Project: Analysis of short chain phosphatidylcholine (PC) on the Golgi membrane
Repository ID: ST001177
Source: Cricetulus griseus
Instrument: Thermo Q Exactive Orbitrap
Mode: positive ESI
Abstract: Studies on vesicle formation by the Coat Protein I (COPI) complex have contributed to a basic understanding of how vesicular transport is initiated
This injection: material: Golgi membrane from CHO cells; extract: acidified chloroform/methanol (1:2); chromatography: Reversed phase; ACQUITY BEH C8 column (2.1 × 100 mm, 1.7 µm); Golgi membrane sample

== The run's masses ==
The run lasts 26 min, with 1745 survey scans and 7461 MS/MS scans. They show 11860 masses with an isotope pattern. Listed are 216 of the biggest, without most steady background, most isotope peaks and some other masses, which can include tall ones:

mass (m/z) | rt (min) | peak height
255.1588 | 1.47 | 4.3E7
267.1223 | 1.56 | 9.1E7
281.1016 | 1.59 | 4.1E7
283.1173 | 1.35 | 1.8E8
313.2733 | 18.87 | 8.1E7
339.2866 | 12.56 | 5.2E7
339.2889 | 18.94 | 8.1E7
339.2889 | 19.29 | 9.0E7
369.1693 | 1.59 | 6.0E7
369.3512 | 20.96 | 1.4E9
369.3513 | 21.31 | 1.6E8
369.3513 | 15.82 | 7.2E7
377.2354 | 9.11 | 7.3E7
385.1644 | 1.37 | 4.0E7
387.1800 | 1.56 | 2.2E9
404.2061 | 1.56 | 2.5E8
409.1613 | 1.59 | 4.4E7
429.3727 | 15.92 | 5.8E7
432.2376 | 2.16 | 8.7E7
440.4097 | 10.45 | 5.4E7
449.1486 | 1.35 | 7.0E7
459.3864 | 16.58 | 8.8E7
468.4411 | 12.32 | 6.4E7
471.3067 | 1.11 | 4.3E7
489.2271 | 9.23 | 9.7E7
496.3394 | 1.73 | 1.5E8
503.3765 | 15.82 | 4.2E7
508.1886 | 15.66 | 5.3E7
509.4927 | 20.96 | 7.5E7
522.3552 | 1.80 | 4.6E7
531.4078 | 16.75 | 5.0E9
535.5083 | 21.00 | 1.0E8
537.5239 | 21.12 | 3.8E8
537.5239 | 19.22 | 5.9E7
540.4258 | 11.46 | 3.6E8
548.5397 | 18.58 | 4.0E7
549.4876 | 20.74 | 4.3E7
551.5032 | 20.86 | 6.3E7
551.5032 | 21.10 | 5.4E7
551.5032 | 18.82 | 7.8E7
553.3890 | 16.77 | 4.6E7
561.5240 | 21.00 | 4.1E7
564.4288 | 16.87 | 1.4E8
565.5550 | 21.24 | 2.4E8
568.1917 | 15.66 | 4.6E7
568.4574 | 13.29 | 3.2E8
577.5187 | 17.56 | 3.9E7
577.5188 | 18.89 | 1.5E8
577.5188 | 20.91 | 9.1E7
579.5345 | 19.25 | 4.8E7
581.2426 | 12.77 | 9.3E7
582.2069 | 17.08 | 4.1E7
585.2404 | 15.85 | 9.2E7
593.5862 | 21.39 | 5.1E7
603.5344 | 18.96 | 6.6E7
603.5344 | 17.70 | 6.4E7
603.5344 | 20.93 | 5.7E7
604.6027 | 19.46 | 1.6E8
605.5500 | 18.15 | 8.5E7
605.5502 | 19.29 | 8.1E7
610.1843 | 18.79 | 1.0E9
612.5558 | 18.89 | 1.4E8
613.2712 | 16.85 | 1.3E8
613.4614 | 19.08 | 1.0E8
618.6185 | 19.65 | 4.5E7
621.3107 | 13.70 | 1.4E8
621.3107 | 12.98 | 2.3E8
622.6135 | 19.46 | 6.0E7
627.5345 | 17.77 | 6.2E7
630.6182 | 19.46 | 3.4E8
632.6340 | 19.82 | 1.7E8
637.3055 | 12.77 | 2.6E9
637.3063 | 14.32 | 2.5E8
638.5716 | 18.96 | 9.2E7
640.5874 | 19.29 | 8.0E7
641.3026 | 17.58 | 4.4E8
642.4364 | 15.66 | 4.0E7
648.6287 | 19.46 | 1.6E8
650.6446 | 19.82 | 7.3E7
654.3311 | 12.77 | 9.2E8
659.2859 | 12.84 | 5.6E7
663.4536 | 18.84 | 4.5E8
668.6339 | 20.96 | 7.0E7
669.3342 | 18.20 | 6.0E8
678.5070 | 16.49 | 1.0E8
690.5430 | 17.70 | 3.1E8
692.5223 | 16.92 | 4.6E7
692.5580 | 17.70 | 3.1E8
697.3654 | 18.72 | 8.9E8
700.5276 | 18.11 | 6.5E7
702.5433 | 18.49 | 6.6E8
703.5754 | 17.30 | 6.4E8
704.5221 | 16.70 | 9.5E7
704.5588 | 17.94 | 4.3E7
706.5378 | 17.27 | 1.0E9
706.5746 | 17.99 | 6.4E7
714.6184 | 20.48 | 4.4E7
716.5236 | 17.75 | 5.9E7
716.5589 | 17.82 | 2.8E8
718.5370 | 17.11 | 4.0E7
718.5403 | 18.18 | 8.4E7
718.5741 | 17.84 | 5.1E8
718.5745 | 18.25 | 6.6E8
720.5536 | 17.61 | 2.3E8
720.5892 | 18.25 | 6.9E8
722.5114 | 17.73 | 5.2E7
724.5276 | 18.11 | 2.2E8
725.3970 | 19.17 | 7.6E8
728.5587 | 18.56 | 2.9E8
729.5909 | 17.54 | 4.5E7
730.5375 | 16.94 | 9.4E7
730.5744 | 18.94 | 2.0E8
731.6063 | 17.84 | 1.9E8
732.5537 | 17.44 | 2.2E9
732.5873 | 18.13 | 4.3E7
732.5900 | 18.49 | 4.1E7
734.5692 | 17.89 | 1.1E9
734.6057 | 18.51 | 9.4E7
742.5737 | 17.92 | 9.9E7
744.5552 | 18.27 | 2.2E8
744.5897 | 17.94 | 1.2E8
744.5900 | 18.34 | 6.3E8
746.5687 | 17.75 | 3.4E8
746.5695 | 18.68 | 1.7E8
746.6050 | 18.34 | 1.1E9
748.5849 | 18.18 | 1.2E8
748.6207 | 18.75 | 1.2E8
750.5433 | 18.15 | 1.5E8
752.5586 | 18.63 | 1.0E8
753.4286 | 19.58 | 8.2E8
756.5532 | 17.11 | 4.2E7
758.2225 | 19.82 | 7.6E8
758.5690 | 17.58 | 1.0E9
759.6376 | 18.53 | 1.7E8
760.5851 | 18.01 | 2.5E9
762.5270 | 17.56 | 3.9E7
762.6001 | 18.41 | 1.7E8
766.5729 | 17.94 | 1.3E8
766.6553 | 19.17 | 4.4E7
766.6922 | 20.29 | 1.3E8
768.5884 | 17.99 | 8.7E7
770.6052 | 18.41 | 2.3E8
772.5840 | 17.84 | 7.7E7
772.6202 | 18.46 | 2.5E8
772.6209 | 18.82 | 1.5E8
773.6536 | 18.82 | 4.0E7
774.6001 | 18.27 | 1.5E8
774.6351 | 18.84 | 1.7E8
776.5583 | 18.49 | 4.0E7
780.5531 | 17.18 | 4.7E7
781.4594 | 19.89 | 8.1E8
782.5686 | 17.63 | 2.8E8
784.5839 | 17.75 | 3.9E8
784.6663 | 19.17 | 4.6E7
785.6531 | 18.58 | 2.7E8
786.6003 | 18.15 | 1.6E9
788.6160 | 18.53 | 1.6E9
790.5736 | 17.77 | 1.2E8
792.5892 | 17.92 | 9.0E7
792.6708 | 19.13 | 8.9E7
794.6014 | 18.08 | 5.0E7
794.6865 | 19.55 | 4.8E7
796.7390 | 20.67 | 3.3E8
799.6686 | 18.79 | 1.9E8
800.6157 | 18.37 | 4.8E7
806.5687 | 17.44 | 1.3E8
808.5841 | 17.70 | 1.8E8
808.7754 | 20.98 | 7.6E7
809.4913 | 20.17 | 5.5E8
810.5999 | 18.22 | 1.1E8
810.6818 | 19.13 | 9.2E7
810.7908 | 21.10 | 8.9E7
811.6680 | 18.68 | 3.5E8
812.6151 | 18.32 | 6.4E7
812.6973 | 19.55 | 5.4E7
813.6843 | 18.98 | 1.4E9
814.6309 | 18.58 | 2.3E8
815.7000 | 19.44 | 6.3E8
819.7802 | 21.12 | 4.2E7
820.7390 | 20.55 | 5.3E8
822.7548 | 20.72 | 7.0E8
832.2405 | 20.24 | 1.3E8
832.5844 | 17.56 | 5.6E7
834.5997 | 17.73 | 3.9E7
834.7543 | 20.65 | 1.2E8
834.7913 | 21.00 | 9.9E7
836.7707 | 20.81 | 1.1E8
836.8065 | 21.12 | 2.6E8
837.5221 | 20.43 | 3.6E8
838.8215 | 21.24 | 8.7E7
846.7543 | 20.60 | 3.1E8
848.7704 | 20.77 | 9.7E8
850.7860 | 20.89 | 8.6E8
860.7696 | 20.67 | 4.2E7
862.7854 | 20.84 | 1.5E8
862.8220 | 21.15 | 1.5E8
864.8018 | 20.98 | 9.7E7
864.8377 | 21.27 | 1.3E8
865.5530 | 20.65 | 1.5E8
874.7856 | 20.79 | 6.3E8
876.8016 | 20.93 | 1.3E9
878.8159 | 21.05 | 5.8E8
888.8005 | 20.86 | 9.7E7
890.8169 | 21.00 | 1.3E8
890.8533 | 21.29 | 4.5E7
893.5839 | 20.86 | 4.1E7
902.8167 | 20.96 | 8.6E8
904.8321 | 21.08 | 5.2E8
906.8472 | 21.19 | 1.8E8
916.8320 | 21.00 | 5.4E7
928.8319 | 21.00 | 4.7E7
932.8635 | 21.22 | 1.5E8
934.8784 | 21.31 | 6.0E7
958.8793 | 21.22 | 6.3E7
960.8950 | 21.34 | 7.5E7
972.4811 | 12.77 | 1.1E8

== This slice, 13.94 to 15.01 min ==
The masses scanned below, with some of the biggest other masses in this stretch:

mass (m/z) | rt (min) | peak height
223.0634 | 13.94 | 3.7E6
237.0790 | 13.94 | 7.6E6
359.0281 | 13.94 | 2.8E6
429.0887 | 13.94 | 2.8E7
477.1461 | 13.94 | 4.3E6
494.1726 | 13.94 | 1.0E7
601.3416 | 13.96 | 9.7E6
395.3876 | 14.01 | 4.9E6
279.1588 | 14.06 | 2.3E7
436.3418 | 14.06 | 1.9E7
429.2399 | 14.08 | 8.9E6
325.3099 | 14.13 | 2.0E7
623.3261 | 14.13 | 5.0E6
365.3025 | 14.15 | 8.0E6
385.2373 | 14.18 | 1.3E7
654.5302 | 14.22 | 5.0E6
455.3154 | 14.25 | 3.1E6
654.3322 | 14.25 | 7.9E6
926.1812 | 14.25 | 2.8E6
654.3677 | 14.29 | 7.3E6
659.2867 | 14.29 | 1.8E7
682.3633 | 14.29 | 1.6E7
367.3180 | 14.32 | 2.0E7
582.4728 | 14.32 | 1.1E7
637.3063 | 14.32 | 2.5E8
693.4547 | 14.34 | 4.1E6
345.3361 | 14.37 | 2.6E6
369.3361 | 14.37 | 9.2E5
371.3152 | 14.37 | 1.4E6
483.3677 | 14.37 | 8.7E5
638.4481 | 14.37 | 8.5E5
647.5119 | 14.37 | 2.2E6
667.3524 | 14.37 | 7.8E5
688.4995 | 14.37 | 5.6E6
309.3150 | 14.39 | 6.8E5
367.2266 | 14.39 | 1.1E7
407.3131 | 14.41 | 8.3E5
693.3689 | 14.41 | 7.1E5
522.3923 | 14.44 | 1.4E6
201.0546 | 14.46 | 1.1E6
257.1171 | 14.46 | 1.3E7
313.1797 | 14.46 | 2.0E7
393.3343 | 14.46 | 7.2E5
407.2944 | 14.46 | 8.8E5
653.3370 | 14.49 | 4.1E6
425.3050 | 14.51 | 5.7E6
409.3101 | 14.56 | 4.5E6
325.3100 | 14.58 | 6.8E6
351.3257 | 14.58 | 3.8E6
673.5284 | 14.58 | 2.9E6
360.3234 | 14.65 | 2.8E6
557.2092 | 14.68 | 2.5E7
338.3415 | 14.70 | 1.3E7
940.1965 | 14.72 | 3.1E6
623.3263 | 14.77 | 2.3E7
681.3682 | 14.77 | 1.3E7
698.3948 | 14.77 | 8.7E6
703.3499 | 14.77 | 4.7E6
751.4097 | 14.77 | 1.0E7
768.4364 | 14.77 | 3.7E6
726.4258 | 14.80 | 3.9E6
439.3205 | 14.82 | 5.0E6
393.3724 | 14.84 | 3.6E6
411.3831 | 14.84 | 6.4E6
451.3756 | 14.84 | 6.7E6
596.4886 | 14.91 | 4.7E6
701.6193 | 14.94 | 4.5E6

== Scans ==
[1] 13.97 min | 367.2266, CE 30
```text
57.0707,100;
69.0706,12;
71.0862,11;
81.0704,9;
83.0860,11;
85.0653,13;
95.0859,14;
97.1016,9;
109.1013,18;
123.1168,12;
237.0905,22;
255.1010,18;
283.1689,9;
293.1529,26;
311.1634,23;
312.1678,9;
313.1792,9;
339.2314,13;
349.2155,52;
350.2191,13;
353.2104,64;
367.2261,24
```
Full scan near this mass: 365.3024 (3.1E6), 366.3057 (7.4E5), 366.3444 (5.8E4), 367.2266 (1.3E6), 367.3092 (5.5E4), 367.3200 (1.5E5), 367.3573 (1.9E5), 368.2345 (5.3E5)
Ion C24H31O3+, likely [M+H]+ of C24H30O3; structure open.
Fragment ions: 57.0707 C4H9+; 69.0706 C5H9+; 71.0862 C5H11+; 81.0704 C6H9+; 83.0860 C6H11+; 85.0653 C5H9O+; 95.0859 C7H11+; 97.1016 C7H13+; 109.1013 C8H13+; 237.0905 C16H13O2+; 283.1689 C19H23O2+; 313.1792 C20H25O3+; 339.2314 C23H31O2+; 367.2261 C24H31O3+ (precursor)

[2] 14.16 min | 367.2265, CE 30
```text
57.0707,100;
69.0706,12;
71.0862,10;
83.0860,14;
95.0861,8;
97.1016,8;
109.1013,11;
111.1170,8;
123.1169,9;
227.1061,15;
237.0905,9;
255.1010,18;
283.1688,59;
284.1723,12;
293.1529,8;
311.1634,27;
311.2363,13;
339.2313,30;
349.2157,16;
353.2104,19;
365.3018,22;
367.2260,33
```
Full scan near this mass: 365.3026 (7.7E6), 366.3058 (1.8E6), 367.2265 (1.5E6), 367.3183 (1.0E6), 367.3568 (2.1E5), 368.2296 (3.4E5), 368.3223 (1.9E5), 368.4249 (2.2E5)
Ion C24H31O3+, likely [M+H]+ of C24H30O3; structure open.
Fragment ions: 57.0707 C4H9+; 69.0706 C5H9+; 71.0862 C5H11+; 83.0860 C6H11+; 95.0861 C7H11+; 97.1016 C7H13+; 109.1013 C8H13+; 111.1170 C8H15+; 227.1061 C15H15O2+; 237.0905 C16H13O2+; 283.1688 C19H23O2+; 339.2313 C23H31O2+; 349.2157 C24H29O2+; 353.2104 C23H29O3+; 367.2260 C24H31O3+ (precursor)

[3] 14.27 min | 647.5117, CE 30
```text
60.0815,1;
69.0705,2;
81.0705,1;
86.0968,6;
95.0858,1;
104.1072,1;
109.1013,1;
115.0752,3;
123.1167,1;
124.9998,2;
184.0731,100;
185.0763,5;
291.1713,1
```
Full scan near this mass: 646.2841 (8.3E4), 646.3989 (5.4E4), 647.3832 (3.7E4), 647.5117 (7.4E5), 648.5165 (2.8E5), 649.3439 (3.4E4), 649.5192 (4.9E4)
[M+H]+ of SM 30:1;O2, C35H71N2O6P (rule-based lipid annotation). Only the total of carbons and double bonds is known.
Fragment ions: 86.0968 C5H12N+; 184.0731 C5H15NO4P+

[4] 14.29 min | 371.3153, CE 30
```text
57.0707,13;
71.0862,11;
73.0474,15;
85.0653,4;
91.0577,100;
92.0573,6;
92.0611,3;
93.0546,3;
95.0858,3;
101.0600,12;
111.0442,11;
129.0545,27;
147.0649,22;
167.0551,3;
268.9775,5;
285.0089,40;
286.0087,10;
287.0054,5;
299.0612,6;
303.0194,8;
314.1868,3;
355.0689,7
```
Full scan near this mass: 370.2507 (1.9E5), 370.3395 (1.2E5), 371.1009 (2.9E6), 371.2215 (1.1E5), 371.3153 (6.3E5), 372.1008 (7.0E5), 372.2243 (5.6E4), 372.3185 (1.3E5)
Tentatively Di(2-ethylhexyl) adipate, CCCCC(CC)COC(=O)CCCCC(=O)OCC(CC)CCCC (C22H42O4, [M+H]+). Much of the strong signal is not assigned to this ion. The spectrum may be mixed.

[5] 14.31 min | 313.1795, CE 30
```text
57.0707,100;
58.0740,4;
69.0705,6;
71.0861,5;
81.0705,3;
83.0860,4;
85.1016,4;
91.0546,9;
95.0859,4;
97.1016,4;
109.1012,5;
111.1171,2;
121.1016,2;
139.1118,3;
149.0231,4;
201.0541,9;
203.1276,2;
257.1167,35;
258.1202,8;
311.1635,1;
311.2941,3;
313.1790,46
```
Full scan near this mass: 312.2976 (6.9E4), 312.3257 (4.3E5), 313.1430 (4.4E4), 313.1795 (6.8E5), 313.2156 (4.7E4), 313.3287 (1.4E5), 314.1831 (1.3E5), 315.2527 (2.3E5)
Ion formula probably C20H25O3+.
Candidates for C20H24O3 [M+H]+, with the chance of each: CC(C)(C)c1cc(C=C2C(=O)C=CC2=O)cc(C(C)(C)C)c1O, p=0.07; CC(C)(C)c1cc(C2=CC(=O)C=CC2=O)cc(C(C)(C)C)c1O, p=0.07; something else, p=0.86
Fragment ions: 57.0707 C4H9+; 69.0705 C5H9+; 71.0861 C5H11+; 83.0860 C6H11+; 85.1016 C6H13+; 91.0546 C7H7+; 97.1016 C7H13+; 109.1012 C8H13+; 201.0541 C12H9O3+; 313.1790 C20H25O3+ (precursor)

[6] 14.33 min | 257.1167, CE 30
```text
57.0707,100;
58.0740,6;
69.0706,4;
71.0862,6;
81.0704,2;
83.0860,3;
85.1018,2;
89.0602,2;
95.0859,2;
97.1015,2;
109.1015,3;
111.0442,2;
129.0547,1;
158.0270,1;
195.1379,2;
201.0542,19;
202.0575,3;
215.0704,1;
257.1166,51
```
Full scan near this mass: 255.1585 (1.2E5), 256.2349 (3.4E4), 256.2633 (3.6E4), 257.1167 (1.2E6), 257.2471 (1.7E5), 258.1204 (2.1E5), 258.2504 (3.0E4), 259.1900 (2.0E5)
Ion formula probably C16H17O3+.
Fragment ions: 57.0707 C4H9+; 71.0862 C5H11+; 201.0542 C12H9O3+; 257.1166 C16H17O3+ (precursor)

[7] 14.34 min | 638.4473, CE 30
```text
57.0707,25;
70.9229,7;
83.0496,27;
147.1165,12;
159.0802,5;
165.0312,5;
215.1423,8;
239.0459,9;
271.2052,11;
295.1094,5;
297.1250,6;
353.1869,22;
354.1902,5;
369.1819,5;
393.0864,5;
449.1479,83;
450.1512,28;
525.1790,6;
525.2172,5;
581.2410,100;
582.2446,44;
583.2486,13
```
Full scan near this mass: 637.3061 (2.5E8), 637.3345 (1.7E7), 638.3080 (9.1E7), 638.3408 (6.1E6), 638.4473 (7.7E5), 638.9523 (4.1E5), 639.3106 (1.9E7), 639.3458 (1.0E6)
Small ions: 147.1165 C11H15+, 83.0496 C5H7O+. The spectrum may be mixed.

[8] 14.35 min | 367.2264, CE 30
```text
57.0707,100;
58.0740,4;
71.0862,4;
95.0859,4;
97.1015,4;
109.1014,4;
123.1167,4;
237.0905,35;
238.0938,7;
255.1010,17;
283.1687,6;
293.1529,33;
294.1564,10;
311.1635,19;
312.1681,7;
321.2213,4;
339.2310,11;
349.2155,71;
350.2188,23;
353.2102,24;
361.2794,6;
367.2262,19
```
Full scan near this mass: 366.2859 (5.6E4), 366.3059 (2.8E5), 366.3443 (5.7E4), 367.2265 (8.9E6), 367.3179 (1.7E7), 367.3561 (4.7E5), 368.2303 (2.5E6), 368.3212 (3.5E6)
The ion is C24H31O3+. The spectrum may be mixed.

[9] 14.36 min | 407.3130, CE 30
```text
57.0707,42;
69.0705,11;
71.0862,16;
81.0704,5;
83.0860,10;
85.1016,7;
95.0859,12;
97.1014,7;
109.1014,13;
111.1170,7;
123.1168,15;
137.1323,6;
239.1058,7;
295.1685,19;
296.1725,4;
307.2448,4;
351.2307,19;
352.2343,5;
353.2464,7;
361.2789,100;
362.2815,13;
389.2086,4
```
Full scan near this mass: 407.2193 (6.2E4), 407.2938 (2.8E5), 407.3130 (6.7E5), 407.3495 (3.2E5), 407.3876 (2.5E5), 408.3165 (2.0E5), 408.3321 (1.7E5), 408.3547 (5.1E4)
Small ions: 137.1323 C10H17+, 111.1170 C8H15+, 109.1014 C8H13+, 97.1014 C7H13+, 95.0859 C7H11+, 85.1016 C6H13+, 83.0860 C6H11+, 71.0862 C5H11+, 69.0705 C5H9+. The spectrum may be mixed.

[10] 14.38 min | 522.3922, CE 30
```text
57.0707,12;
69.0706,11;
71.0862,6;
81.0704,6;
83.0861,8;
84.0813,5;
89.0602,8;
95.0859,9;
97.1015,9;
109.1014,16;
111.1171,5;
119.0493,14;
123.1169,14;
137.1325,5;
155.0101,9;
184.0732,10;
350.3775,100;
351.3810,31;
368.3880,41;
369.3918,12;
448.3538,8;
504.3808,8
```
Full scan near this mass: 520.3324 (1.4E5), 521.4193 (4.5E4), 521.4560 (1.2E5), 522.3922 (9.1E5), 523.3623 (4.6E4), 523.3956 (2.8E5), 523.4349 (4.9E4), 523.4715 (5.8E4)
Tentatively the lipid LPE O-22:1 (C27H56NO6P, [M+H]+). A better scan would help confirm this.
Fragment ions: 57.0707 C4H9+; 69.0706 C5H9+; 71.0862 C5H11+; 81.0704 C6H9+; 83.0861 C6H11+; 84.0813 C5H10N+; 95.0859 C7H11+; 97.1015 C7H13+; 109.1014 C8H13+; 111.1171 C8H15+; 119.0493 C8H7O+; 137.1325 C10H17+; 155.0101 C3H8O5P+; 184.0732 C5H15NO4P+; 350.3775 C24H48N+; 368.3880 C24H50NO+; 504.3808 C27H55NO5P+

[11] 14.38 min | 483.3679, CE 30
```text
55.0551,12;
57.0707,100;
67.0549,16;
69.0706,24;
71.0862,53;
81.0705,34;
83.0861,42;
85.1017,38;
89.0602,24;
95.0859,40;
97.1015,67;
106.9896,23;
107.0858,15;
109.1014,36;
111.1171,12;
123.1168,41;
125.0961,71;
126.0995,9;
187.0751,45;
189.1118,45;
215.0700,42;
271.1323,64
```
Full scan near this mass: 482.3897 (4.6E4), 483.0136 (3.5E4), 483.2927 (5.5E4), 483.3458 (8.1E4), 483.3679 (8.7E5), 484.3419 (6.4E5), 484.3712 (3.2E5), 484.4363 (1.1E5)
Small ions: 125.0961 C8H13O+, 111.1171 C8H15+, 109.1014 C8H13+, 107.0858 C8H11+, 97.1015 C7H13+, 95.0859 C7H11+, 89.0602 C4H9O2+, 85.1017 C6H13+, 83.0861 C6H11+, 81.0705 C6H9+, 71.0862 C5H11+, 69.0706 C5H9+, 67.0549 C5H7+. Possible markers: 89.0602 (polyethylene glycol unit).

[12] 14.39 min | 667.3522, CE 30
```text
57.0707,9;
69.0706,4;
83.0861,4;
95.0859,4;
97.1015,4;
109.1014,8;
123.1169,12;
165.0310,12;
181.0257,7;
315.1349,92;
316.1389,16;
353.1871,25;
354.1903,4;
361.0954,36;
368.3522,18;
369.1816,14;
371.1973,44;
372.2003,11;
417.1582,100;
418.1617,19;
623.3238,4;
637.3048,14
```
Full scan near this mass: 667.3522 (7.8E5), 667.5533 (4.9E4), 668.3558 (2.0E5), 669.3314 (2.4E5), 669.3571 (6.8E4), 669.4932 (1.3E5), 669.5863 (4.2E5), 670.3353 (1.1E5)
Small ions: 109.1014 C8H13+.

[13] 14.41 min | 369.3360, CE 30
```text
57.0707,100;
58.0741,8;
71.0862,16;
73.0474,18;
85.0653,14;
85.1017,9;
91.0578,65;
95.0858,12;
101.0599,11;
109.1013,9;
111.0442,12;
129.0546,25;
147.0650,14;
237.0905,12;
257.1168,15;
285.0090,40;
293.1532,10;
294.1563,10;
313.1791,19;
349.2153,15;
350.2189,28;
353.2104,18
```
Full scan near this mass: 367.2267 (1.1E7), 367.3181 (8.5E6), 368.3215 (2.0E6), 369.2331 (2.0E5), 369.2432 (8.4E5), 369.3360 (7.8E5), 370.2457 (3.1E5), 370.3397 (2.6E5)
Ion formula probably C23H45O3+. Much of the strong signal is not assigned to this ion. The spectrum may be mixed.

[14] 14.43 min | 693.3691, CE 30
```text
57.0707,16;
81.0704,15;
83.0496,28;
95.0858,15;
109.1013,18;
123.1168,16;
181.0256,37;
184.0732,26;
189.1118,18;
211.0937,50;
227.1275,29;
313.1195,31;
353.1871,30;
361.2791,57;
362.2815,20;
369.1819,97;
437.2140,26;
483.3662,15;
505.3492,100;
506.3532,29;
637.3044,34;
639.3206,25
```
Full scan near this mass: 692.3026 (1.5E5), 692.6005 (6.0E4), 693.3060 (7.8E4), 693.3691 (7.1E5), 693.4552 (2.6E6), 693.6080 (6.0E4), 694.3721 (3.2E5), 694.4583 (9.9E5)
Small ions: 109.1013 C8H13+, 95.0858 C7H11+, 83.0496 C5H7O+, 81.0704 C6H9+. The spectrum may be mixed.

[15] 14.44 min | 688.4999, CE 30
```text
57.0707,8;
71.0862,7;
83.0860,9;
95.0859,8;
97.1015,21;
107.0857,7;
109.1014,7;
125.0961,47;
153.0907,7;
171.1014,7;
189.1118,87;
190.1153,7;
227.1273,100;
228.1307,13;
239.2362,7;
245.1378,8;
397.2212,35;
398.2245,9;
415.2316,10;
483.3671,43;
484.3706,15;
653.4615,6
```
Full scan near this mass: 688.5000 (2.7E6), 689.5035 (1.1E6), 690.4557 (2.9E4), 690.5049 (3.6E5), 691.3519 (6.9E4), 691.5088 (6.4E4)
Ion formula probably C37H70NO10+.
Fragment ions: 57.0707 C4H9+; 71.0862 C5H11+; 83.0860 C6H11+; 95.0859 C7H11+; 97.1015 C7H13+; 107.0857 C8H11+; 109.1014 C8H13+; 125.0961 C8H13O+; 153.0907 C9H13O2+; 171.1014 C9H15O3+; 189.1118 C9H17O4+; 227.1273 C12H19O4+; 245.1378 C12H21O5+; 483.3671 C28H51O6+; 653.4615 C37H65O9+

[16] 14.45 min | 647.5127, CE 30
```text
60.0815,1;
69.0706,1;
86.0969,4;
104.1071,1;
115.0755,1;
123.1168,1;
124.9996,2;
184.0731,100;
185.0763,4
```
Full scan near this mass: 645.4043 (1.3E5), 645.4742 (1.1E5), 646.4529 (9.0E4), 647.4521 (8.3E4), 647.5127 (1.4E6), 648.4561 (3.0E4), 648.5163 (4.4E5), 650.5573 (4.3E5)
Fragments are those of a sphingomyelin. Mass fits SM 30:1;O2, C35H71N2O6P, as [M+H]+. Only the total of carbons and double bonds is known.
Fragment ions: 184.0731 C5H15NO4P+

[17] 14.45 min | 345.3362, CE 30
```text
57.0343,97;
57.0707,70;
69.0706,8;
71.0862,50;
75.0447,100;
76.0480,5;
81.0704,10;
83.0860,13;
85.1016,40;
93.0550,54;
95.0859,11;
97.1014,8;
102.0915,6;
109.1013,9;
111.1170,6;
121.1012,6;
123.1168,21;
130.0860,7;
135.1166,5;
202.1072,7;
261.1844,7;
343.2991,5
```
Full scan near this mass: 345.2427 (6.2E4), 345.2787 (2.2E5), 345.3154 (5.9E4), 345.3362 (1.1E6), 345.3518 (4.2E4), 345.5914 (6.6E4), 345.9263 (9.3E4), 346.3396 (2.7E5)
C21H44O3, seen as [M+H]+: MG O-18:0.
Fragment ions: 57.0343 C3H5O+; 57.0707 C4H9+; 69.0706 C5H9+; 71.0862 C5H11+; 75.0447 C3H7O2+; 81.0704 C6H9+; 83.0860 C6H11+; 85.1016 C6H13+; 93.0550 C3H9O3+; 95.0859 C7H11+; 97.1014 C7H13+; 109.1013 C8H13+; 111.1170 C8H15+; 121.1012 C9H13+

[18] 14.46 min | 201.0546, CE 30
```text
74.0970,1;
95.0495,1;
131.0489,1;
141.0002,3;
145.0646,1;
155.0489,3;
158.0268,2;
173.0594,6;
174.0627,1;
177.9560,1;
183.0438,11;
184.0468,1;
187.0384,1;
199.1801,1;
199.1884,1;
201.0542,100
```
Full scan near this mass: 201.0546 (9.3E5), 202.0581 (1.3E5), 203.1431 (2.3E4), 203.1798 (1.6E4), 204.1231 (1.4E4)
Elutes with scan 6, whose fragments include this mass, so it may be a piece broken off in the ion source. From this scan alone: The ion is C12H9O3+.
Fragment ions: 131.0489 C9H7O+; 145.0646 C10H9O+; 155.0489 C11H7O+; 173.0594 C11H9O2+; 183.0438 C12H7O2+; 187.0384 C11H7O3+; 201.0542 C12H9O3+ (precursor)

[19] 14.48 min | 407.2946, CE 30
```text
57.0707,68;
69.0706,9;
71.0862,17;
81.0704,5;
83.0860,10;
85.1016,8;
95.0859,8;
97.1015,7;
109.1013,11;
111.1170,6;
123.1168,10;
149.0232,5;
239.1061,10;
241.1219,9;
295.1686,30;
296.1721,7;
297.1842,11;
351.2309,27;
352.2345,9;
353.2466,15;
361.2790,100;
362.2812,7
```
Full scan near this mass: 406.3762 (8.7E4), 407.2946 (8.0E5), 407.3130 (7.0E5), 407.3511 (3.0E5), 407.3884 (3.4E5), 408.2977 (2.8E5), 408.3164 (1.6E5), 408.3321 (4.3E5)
Ion formula probably C28H39O2+. The call may need more than this one scan. The spectrum may be mixed.

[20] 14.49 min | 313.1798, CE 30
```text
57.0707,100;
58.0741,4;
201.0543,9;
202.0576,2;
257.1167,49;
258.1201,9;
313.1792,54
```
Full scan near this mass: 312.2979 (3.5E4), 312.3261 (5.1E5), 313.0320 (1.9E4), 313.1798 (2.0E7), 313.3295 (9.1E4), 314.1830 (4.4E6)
The ion is C20H25O3+.
Candidates for C20H24O3 [M+H]+, with the chance of each: CC(C)(C)c1cc(C=C2C(=O)C=CC2=O)cc(C(C)(C)C)c1O, p=0.25; CC(C)(C)c1cc(C2=CC(=O)C=CC2=O)cc(C(C)(C)C)c1O, p=0.13; something else, p=0.62
Fragment ions: 57.0707 C4H9+; 201.0543 C12H9O3+; 257.1167 C16H17O3+; 313.1792 C20H25O3+ (precursor)

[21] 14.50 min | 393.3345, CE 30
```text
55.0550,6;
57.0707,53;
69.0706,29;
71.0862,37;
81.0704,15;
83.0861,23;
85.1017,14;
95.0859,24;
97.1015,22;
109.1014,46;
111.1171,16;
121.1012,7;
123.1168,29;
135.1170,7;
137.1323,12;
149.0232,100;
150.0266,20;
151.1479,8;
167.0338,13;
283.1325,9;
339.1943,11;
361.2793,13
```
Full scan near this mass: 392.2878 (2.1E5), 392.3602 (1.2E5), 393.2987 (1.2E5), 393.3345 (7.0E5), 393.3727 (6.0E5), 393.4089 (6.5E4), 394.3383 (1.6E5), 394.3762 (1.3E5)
Small ions: 151.1479 C11H19+, 137.1323 C10H17+, 135.1170 C10H15+, 121.1012 C9H13+, 111.1171 C8H15+, 109.1014 C8H13+, 97.1015 C7H13+, 95.0859 C7H11+, 85.1017 C6H13+, 83.0861 C6H11+, 81.0704 C6H9+, 71.0862 C5H11+, 69.0706 C5H9+. The spectrum may be mixed.

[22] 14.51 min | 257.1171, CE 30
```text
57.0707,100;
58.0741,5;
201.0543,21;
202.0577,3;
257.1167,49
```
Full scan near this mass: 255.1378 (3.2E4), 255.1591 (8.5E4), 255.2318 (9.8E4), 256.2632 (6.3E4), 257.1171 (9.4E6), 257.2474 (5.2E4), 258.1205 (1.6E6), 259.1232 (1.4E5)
Elutes with scan 20, which has this ion among its fragments, so it may be a piece broken off in the ion source. Without that clue: Ion formula probably C16H17O3+.
Fragment ions: 57.0707 C4H9+; 201.0543 C12H9O3+; 257.1167 C16H17O3+ (precursor)

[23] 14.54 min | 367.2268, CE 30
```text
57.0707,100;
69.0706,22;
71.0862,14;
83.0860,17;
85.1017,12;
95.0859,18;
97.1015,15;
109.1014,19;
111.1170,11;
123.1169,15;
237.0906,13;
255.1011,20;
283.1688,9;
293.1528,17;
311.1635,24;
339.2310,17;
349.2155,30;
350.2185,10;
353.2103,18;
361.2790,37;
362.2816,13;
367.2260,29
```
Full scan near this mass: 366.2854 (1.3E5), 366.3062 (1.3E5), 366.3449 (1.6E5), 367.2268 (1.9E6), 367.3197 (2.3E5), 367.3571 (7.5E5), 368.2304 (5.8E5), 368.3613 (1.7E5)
Ion C24H31O3+, likely [M+H]+ of C24H30O3; structure open.
Fragment ions: 57.0707 C4H9+; 69.0706 C5H9+; 71.0862 C5H11+; 83.0860 C6H11+; 85.1017 C6H13+; 95.0859 C7H11+; 97.1015 C7H13+; 109.1014 C8H13+; 111.1170 C8H15+; 237.0906 C16H13O2+; 283.1688 C19H23O2+; 367.2260 C24H31O3+ (precursor)

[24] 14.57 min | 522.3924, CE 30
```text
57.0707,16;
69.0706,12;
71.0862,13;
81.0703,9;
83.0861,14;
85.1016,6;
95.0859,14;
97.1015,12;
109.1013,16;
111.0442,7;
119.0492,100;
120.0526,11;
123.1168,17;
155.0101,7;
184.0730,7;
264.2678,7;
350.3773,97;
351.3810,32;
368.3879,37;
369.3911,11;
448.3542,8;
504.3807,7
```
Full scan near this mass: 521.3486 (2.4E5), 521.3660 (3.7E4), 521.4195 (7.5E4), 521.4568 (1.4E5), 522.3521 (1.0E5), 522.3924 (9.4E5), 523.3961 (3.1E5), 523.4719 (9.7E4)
Ion formula probably C27H57NO6P+. Class: Glycerophospholipids.
Fragment ions: 57.0707 C4H9+; 69.0706 C5H9+; 71.0862 C5H11+; 81.0703 C6H9+; 83.0861 C6H11+; 85.1016 C6H13+; 95.0859 C7H11+; 97.1015 C7H13+; 109.1013 C8H13+; 111.0442 C6H7O2+; 119.0492 C8H7O+; 155.0101 C3H8O5P+; 184.0730 C5H15NO4P+; 448.3542 C24H51NO4P+; 504.3807 C27H55NO5P+

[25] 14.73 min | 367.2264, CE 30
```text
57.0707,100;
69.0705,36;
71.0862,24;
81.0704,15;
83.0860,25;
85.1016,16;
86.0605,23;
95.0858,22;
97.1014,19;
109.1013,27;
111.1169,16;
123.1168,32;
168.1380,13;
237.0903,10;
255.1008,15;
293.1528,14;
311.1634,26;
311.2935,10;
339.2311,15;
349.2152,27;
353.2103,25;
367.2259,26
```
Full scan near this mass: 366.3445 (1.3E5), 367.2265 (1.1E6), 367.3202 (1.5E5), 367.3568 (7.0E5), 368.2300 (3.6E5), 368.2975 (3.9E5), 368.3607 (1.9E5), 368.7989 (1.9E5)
Ion C24H31O3+, likely [M+H]+ of C24H30O3; structure open.
Fragment ions: 57.0707 C4H9+; 69.0705 C5H9+; 71.0862 C5H11+; 81.0704 C6H9+; 83.0860 C6H11+; 85.1016 C6H13+; 95.0858 C7H11+; 97.1014 C7H13+; 109.1013 C8H13+; 111.1169 C8H15+; 367.2259 C24H31O3+ (precursor)

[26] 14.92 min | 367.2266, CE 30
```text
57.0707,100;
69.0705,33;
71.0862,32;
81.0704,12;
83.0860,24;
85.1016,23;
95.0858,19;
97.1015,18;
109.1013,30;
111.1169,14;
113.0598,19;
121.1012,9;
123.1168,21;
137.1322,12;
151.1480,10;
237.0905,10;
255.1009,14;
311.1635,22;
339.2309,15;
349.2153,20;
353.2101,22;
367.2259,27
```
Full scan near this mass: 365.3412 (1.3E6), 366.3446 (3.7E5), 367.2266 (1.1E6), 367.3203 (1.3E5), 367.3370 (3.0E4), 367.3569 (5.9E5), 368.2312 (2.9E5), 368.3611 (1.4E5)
Ion C24H31O3+, likely [M+H]+ of C24H30O3; structure open.
Fragment ions: 57.0707 C4H9+; 69.0705 C5H9+; 71.0862 C5H11+; 81.0704 C6H9+; 83.0860 C6H11+; 85.1016 C6H13+; 95.0858 C7H11+; 97.1015 C7H13+; 109.1013 C8H13+; 111.1169 C8H15+; 113.0598 C6H9O2+; 121.1012 C9H13+; 137.1322 C10H17+; 151.1480 C11H19+; 237.0905 C16H13O2+; 367.2259 C24H31O3+ (precursor)

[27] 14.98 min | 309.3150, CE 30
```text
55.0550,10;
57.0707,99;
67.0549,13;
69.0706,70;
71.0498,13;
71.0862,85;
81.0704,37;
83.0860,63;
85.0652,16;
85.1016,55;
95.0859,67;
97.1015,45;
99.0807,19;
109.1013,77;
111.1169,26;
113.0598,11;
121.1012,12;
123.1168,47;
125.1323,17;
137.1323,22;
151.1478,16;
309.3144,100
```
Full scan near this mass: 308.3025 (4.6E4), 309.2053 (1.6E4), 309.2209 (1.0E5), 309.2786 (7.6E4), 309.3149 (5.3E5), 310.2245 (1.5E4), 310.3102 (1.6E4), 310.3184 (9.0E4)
Tentatively the lipid FOH 21:2 (C21H40O, [M+H]+).
Fragment ions: 55.0550 C4H7+; 57.0707 C4H9+; 67.0549 C5H7+; 69.0706 C5H9+; 71.0498 C4H7O+; 71.0862 C5H11+; 81.0704 C6H9+; 83.0860 C6H11+; 85.0652 C5H9O+; 85.1016 C6H13+; 95.0859 C7H11+; 97.1015 C7H13+; 99.0807 C6H11O+; 109.1013 C8H13+; 111.1169 C8H15+; 121.1012 C9H13+; 125.1323 C9H17+; 137.1323 C10H17+; 151.1478 C11H19+; 309.3144 C21H41O+ (precursor)

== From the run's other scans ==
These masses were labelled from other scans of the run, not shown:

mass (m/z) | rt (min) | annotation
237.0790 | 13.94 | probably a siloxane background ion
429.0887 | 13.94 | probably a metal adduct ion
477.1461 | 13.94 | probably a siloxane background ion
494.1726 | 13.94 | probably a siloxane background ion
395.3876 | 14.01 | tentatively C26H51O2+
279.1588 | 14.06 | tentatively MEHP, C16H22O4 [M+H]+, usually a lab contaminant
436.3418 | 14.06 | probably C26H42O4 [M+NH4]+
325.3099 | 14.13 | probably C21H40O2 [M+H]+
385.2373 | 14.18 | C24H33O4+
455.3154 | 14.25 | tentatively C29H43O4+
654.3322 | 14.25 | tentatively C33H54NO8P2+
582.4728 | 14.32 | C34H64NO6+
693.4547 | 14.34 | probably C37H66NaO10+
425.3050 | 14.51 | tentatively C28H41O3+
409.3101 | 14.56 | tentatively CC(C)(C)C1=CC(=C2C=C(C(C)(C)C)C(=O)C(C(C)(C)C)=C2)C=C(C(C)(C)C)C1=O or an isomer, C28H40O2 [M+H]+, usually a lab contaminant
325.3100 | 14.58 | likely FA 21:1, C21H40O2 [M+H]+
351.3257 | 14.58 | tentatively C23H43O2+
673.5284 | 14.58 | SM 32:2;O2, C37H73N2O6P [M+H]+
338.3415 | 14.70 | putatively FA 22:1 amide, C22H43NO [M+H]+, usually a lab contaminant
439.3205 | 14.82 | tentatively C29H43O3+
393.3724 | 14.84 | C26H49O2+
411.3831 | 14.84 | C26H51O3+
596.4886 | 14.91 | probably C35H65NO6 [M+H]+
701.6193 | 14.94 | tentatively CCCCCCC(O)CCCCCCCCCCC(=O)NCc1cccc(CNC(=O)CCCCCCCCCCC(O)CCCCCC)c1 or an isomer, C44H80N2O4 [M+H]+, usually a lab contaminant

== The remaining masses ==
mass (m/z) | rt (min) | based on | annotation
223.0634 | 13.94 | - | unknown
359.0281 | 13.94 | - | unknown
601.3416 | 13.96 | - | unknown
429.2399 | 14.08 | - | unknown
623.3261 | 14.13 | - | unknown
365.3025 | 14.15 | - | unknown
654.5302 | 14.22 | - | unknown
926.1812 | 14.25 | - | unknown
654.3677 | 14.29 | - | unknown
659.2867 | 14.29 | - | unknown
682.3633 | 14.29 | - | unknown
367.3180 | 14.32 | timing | probably [M+Na]+ of the molecule that gives 345.3361 (putatively MG O-18:0)
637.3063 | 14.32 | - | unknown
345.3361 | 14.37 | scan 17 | putatively MG O-18:0, C21H44O3 [M+H]+
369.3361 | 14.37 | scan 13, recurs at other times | tentatively C23H45O3+ (the spectrum may be mixed) (perhaps background, or a peak's tail)
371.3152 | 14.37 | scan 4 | tentatively Di(2-ethylhexyl) adipate, C22H42O4 [M+H]+ (the spectrum may be mixed), usually a lab contaminant
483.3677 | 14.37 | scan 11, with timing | probably an in-source fragment of the molecule that gives 688.4995 (tentatively C37H70NO10+)
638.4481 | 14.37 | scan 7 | unknown
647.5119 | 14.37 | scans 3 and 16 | SM 30:1;O2, C35H71N2O6P [M+H]+
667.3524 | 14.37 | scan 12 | unknown
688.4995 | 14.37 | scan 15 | tentatively C37H70NO10+
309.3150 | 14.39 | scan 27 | tentatively FOH 21:2, C21H40O [M+H]+
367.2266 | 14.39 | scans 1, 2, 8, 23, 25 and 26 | probably C24H30O3 [M+H]+
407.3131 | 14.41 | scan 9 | unknown
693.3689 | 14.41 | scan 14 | unknown
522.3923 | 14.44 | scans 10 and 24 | tentatively LPE O-22:1, C27H56NO6P [M+H]+
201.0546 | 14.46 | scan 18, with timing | C12H9O3+, probably an in-source fragment of the molecule that gives 257.1171 (tentatively C16H17O3+)
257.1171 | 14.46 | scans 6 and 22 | tentatively C16H17O3+
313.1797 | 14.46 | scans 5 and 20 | tentatively C20H25O3+
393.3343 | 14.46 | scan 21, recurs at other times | unknown (perhaps background, or a peak's tail)
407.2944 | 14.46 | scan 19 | tentatively C28H39O2+ (the spectrum may be mixed)
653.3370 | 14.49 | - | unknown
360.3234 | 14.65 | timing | probably [M+Na]+ of the molecule that gives 338.3415 (putatively FA 22:1 amide), usually a lab contaminant
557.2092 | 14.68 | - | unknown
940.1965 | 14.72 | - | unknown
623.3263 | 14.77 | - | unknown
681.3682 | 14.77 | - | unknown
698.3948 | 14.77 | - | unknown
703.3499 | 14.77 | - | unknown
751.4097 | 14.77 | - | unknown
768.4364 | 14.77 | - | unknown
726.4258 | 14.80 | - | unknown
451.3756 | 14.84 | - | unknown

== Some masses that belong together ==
- At 14.37 min, 2 masses probably come from one molecule, putatively MG O-18:0 (C21H44O3): 345.3361 [M+H]+ and 367.3180 [M+Na]+.
- At 14.70 min, 2 masses probably come from one molecule, putatively FA 22:1 amide (C22H43NO), usually a lab contaminant: 338.3415 [M+H]+ and 360.3234 [M+Na]+.